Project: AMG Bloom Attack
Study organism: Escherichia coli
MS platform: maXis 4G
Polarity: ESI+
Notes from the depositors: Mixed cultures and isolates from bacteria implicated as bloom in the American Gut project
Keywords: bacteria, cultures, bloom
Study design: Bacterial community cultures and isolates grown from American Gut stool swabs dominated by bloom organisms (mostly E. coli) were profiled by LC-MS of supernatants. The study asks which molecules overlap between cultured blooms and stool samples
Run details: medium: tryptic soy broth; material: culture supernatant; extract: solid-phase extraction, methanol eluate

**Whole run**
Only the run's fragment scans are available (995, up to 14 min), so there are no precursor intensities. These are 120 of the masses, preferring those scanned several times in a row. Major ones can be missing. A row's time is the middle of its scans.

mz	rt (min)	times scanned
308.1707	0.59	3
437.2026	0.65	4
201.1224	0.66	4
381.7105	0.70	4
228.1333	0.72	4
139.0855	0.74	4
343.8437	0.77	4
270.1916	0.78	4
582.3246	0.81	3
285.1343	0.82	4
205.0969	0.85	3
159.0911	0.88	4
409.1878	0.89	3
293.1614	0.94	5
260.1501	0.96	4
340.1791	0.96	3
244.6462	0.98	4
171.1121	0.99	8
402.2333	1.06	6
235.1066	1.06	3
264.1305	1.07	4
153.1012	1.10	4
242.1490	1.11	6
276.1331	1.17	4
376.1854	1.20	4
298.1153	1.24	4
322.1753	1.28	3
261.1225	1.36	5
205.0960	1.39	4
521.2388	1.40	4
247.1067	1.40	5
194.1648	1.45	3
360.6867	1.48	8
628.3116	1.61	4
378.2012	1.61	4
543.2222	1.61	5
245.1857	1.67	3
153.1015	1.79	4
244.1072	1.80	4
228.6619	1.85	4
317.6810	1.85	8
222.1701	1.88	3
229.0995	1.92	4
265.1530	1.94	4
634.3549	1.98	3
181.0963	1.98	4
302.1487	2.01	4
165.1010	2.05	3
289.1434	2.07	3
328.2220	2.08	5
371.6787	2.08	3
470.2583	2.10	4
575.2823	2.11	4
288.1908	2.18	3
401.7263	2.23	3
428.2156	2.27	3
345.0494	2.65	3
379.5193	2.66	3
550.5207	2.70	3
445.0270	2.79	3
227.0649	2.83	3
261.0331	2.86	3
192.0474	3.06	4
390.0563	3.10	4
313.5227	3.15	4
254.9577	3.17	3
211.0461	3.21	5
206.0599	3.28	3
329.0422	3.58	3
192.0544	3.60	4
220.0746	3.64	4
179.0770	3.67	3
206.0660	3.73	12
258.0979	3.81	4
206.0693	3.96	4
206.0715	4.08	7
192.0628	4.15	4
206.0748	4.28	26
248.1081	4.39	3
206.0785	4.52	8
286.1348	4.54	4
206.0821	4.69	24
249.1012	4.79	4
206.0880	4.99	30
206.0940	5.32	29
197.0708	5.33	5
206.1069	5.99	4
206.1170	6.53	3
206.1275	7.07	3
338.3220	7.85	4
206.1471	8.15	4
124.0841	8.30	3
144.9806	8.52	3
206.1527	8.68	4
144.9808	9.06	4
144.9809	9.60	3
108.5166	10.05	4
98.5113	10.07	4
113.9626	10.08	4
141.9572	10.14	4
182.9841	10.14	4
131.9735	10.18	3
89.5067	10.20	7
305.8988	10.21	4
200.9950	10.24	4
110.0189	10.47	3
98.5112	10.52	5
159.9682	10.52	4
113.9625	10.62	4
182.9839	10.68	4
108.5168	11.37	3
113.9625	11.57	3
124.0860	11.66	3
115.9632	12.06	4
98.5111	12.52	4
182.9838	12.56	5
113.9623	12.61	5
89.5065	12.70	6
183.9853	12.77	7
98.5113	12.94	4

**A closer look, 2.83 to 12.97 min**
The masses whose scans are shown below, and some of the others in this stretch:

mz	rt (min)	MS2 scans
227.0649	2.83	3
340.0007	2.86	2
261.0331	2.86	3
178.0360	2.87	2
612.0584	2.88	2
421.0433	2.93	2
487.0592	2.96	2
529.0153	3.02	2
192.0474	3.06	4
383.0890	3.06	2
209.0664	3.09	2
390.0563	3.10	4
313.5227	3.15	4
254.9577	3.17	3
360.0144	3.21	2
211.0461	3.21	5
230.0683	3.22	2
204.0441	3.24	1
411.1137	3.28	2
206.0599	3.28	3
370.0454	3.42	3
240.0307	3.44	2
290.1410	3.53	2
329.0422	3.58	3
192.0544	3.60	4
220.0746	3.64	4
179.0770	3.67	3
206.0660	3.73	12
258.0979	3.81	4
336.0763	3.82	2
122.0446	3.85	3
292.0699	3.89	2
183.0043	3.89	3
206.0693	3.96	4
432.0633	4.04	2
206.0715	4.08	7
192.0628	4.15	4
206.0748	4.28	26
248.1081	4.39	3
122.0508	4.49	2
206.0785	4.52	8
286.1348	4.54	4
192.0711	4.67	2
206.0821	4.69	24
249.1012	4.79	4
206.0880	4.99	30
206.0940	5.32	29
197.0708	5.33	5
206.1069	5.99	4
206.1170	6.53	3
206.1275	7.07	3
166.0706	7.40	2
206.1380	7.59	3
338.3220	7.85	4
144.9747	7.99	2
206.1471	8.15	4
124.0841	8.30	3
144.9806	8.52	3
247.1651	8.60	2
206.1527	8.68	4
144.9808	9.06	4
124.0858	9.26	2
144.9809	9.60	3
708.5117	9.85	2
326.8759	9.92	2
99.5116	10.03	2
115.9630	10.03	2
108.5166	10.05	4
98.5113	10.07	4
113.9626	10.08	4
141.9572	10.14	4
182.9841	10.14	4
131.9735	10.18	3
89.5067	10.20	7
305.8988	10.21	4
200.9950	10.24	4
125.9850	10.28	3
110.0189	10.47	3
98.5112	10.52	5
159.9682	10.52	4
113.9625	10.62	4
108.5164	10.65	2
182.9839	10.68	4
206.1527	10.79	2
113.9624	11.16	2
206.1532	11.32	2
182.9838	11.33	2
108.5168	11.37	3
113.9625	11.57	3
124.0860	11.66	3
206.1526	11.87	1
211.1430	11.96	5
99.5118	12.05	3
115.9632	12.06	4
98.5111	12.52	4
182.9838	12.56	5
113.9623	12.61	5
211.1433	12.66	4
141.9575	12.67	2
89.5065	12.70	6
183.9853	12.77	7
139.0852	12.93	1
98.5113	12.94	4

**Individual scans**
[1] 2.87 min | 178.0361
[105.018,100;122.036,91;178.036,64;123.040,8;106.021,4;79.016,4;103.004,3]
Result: Ion C6H4N5O2+; neutral C6H3N5O2, RDBE 8; structure open.
Annotated peaks:
  105.018 = C4HN4+ loss of C2H3NO2
  122.036 = C5H4N3O+ loss of CN2O
  178.036 = precursor

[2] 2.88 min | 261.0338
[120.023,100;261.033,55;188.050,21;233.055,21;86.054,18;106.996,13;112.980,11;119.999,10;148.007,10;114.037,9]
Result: Tentative formulas, best first: C12H9N2O3S+ 0.32. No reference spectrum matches.

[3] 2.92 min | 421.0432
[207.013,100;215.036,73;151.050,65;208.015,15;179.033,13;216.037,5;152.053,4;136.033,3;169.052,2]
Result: Ion C19H12F3N2O4S+; neutral C19H11F3N2O4S, RDBE 14; structure open.
Annotated peaks:
  207.013 = C7H8FO4S+

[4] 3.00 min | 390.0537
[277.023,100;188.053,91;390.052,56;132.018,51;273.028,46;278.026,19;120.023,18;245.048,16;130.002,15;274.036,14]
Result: Formula C18H10F3N3O2S ([M+H]+), rings plus double bonds: 14. No structure assigned.

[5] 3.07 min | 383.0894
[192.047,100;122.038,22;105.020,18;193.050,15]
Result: The ion at 192.047 would be the monomer if this is a proton-bound dimer. Tentative formulas, best first: C16H19N2O7S+ 0.19. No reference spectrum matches.

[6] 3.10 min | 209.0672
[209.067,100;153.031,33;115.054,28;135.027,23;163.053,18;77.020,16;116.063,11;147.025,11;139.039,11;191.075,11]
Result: Best ion formula, uncertain: C8H9N4O3+. This spectrum alone may not be enough to confirm it. Much of the strong signal is not assigned to this ion.

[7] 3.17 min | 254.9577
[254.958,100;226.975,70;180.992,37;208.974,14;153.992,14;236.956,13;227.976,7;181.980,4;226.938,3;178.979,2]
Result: Likely inorganic or metal-containing ion. (p = 0.80)

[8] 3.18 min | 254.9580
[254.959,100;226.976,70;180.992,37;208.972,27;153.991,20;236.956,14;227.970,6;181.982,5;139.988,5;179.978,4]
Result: Likely inorganic or metal-containing ion. (p = 0.80)

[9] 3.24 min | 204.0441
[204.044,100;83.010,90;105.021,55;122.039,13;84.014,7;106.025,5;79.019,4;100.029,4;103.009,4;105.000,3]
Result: Tentative formulas, best first: C6H10N3O3S+ 0.69. The first would be C6H9N3O3S as [M+H]+. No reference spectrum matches.

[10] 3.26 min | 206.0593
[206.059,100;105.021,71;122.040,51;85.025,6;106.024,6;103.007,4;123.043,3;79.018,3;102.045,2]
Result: Tentative formulas, best first: C6H12N3O3S+ 0.42. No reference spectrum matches.

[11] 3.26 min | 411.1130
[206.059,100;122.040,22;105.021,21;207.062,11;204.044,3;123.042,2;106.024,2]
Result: The ion at 206.059 would be the monomer if this is a proton-bound dimer. Tentative formulas, best first: C20H19N4O4S+ 0.12. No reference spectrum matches.

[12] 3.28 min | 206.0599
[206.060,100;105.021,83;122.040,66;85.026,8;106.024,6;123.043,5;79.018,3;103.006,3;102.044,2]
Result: Tentative formulas, best first: C6H12N3O3S+ 0.44. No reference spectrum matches.

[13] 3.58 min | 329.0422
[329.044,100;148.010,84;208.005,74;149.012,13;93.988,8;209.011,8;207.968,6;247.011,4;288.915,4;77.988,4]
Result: Tentative formulas, best first: C12H13N2O7S+ 0.16. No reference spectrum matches.

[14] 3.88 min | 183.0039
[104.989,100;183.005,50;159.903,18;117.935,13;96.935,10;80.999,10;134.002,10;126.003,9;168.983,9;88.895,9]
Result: Likely inorganic or metal-containing ion. This scan alone may not settle the call. (p = 0.73)

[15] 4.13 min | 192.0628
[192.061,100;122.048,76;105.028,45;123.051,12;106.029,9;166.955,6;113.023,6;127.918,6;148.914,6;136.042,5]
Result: By mass alone: 113.023 C5H5O3+. Formula: undetermined. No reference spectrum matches.

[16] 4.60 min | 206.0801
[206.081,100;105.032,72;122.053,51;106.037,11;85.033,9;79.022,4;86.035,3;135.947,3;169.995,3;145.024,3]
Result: Tentative formulas, best first: C9H11F3NO+ 0.73. The first would be C9H10F3NO as [M+H]+. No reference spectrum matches.

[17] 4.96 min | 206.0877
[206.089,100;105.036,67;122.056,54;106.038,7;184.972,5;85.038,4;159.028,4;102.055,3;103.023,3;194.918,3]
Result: By mass alone: 85.038 C3H5N2O+. Formula: undetermined. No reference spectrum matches.

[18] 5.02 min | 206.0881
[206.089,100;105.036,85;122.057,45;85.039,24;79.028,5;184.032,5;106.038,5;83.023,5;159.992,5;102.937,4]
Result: By mass alone: 85.039 C3H5N2O+, 83.023 C3H3N2O+. Formula: undetermined. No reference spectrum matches.

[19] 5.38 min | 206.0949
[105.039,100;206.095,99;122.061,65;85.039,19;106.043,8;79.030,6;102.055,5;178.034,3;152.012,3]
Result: By mass alone: 102.055 C4H8NO2+, 85.039 C3H5N2O+. Formula: undetermined. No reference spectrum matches.

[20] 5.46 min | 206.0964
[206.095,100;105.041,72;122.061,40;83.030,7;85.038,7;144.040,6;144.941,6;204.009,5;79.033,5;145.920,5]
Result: By mass alone: 85.038 C3H5N2O+. Formula: undetermined. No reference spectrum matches.

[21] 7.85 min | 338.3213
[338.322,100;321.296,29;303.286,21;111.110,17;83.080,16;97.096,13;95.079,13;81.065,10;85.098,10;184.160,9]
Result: Neutral losses: NH3 to 321.296. Formula: undetermined. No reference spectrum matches.

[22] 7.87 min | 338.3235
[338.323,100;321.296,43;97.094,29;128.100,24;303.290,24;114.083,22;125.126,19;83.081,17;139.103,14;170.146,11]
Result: Neutral losses: NH3 to 321.296. Formula: undetermined. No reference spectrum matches.

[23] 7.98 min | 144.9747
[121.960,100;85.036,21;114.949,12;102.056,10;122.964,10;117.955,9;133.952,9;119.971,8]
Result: Likely inorganic or metal-containing ion. This scan alone may not settle the call. (p = 0.78)

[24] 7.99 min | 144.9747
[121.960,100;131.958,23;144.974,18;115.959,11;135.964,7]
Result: Likely inorganic or metal-containing ion. (p = 0.80)

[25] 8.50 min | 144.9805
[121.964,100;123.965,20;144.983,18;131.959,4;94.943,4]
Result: Best ion formula, uncertain: C2H7ClO3P+. This scan alone may not settle the call. Much of the strong signal is not assigned to this ion.

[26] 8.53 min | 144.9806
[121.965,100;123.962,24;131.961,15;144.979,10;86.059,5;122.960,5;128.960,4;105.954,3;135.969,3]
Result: Best ion formula, uncertain: C2H7ClO3P+. This scan alone may not settle the call. Much of the strong signal is not assigned to this ion.

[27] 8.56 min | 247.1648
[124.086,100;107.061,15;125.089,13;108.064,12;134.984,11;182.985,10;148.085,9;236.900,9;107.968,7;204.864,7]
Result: Best ion formula, uncertain: C12H19N6+. This scan alone may not settle the call. (p = 0.88).
Annotated peaks:
  107.061 = C6H7N2+
  124.086 = C6H10N3+
  148.085 = C8H10N3+ loss of C4H9N3

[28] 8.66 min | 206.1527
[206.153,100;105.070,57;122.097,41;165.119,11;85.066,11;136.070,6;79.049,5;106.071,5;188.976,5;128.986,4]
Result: By mass alone: 122.097 C8H12N+, 85.066 C5H9O+. Tentative formulas, best first: C13H20NO+ 0.32. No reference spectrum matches.

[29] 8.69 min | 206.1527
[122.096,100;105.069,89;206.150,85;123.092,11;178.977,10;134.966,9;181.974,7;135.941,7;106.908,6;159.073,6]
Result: Tentative formulas, best first: C13H20NO+ 0.42. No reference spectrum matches.

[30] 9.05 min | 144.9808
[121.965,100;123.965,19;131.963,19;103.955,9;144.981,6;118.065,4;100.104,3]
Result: Likely inorganic or metal-containing ion. (p = 0.80)

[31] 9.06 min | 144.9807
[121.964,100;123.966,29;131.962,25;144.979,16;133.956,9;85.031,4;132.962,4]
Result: Likely inorganic or metal-containing ion. This scan alone may not settle the call. (p = 0.78)

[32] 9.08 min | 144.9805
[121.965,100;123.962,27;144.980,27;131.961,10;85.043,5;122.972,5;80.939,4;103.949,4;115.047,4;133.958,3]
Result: Likely inorganic or metal-containing ion. (p = 0.80)

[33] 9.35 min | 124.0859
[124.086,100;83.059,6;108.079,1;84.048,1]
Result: Composition C6H10N3+; not identified further. This scan alone may not settle the call. (p = 0.94).
Annotated peaks:
  83.059 = C4H7N2+ loss of C2H3N
  124.086 = precursor

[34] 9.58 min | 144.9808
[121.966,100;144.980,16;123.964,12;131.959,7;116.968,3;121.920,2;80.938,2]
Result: Likely inorganic or metal-containing ion. (p = 0.80)

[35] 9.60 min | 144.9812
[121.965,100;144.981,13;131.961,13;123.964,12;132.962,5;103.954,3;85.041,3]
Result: Likely inorganic or metal-containing ion. (p = 0.80)

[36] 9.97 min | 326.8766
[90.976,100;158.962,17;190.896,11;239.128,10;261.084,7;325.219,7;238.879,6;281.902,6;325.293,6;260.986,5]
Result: Reads as salt cluster ion (C2H6O6Cl2Na4K+). (p = 0.97)

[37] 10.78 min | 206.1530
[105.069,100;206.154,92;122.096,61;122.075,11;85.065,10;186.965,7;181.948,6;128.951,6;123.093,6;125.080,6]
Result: Tentative formulas, best first: C13H20NO+ 0.21. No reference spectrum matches.

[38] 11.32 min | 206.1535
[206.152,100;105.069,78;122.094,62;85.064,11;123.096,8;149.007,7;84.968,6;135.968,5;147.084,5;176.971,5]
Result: Best ion formula, uncertain: C13H20NO+. This scan alone may not settle the call. (p = 0.85).
Annotated peaks:
  85.064 = C5H9O+
  105.069 = C8H9+
  206.152 = precursor

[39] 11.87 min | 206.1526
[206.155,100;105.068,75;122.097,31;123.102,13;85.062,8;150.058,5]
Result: By mass alone: 122.097 C8H12N+. Tentative formulas, best first: C13H20NO+ 0.21. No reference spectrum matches.

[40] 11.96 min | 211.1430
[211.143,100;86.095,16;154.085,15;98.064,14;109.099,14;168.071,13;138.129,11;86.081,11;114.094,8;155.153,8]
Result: [M+H]+ of C11H18N2O2; a weak lead is Cyclo(proline-leucine), CC(C)CC1NC(=O)C2CCCN2C1=O or something close to it.

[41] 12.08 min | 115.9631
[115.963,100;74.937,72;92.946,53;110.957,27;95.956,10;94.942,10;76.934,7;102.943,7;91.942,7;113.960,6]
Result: Likely inorganic or metal-containing ion. (p = 0.80)

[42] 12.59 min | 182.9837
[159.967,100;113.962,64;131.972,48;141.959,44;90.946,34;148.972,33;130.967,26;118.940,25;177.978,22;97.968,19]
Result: Likely inorganic or metal-containing ion. This scan alone may not settle the call. (p = 0.78)

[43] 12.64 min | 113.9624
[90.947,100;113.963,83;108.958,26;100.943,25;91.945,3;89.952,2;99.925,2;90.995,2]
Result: Reads as iron adduct ion (FeC2H4NO+). This scan alone may not settle the call. (p = 0.87)

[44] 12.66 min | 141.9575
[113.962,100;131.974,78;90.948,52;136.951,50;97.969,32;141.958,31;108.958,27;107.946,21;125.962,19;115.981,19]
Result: Likely inorganic or metal-containing ion. This scan alone may not settle the call. (p = 0.78)

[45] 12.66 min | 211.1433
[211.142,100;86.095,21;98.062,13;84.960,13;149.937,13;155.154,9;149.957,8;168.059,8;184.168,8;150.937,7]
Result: Composition C11H19N2O2+; not identified further. This scan alone may not settle the call.

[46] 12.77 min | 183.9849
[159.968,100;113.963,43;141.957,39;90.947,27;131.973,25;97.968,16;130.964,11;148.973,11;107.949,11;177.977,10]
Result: Likely inorganic or metal-containing ion. (p = 0.80)

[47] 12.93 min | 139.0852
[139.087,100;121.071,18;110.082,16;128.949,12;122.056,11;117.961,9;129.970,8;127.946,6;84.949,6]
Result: Best ion formula, uncertain: C7H11N2O+. This scan alone may not settle the call.

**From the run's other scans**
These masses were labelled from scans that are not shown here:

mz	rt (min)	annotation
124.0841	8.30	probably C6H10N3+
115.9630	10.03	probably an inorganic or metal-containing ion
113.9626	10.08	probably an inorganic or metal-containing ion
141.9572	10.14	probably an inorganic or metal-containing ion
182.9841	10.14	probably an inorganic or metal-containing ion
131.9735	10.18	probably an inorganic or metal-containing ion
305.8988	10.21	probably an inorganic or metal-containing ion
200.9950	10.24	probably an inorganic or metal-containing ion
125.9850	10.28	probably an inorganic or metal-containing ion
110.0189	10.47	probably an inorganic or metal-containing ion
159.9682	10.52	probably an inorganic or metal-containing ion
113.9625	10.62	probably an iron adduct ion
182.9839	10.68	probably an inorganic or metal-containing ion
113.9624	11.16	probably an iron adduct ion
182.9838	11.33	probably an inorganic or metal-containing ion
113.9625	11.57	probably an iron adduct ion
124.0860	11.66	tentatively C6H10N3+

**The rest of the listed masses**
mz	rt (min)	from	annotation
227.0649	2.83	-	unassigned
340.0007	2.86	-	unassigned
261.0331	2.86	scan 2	unassigned
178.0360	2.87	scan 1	C6H4N5O2+
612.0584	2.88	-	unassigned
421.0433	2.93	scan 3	C19H12F3N2O4S+
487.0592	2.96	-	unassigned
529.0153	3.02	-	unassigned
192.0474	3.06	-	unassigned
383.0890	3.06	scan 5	unassigned
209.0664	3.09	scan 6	tentatively C8H9N4O3+ (the spectrum may be mixed)
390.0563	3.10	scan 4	probably C18H10F3N3O2S [M+H]+
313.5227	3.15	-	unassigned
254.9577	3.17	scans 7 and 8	probably an inorganic or metal-containing ion
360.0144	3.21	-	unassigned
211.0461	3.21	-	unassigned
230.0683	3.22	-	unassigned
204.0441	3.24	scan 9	unassigned
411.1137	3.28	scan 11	unassigned
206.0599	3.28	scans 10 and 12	unassigned
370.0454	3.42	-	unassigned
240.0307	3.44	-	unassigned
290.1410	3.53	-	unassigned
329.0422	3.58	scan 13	unassigned
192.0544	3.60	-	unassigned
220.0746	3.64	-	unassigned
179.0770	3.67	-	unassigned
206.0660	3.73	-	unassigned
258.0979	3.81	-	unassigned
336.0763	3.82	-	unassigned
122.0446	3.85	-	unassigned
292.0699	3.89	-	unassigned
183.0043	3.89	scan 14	probably an inorganic or metal-containing ion
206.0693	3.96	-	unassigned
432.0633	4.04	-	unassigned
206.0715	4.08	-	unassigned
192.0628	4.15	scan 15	unassigned
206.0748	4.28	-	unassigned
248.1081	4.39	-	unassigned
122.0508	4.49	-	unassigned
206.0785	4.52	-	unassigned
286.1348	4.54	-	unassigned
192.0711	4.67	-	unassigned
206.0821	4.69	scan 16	unassigned
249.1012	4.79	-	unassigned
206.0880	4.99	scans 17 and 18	unassigned
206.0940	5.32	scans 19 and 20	unassigned
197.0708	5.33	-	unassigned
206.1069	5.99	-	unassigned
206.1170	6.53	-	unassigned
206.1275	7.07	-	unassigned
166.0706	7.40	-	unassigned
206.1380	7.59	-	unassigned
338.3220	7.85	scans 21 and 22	unassigned
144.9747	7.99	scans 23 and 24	probably an inorganic or metal-containing ion
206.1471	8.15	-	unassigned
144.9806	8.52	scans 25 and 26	tentatively C2H7ClO3P+ (the spectrum may be mixed)
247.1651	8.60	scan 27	tentatively C12H19N6+
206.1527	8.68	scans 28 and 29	unassigned
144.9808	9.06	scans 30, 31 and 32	probably an inorganic or metal-containing ion
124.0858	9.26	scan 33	probably C6H10N3+
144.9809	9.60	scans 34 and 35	probably an inorganic or metal-containing ion
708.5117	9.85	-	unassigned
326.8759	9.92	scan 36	probably a salt cluster ion
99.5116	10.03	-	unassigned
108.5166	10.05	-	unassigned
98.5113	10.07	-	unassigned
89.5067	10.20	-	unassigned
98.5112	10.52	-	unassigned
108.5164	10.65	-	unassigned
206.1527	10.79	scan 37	unassigned
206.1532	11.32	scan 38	tentatively C13H20NO+
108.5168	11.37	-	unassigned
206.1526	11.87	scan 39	unassigned
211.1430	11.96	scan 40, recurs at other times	tentatively Cyclo(proline-leucine) or an isomer, C11H18N2O2 [M+H]+ (perhaps background, or a peak's tail)
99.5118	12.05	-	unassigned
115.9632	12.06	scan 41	probably an inorganic or metal-containing ion
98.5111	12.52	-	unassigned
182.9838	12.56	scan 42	probably an inorganic or metal-containing ion
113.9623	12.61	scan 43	probably an iron adduct ion
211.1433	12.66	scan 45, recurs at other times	probably C11H19N2O2+ (perhaps background, or a peak's tail)
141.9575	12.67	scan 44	probably an inorganic or metal-containing ion
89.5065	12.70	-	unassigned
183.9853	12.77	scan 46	probably an inorganic or metal-containing ion
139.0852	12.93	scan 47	tentatively C7H11N2O+
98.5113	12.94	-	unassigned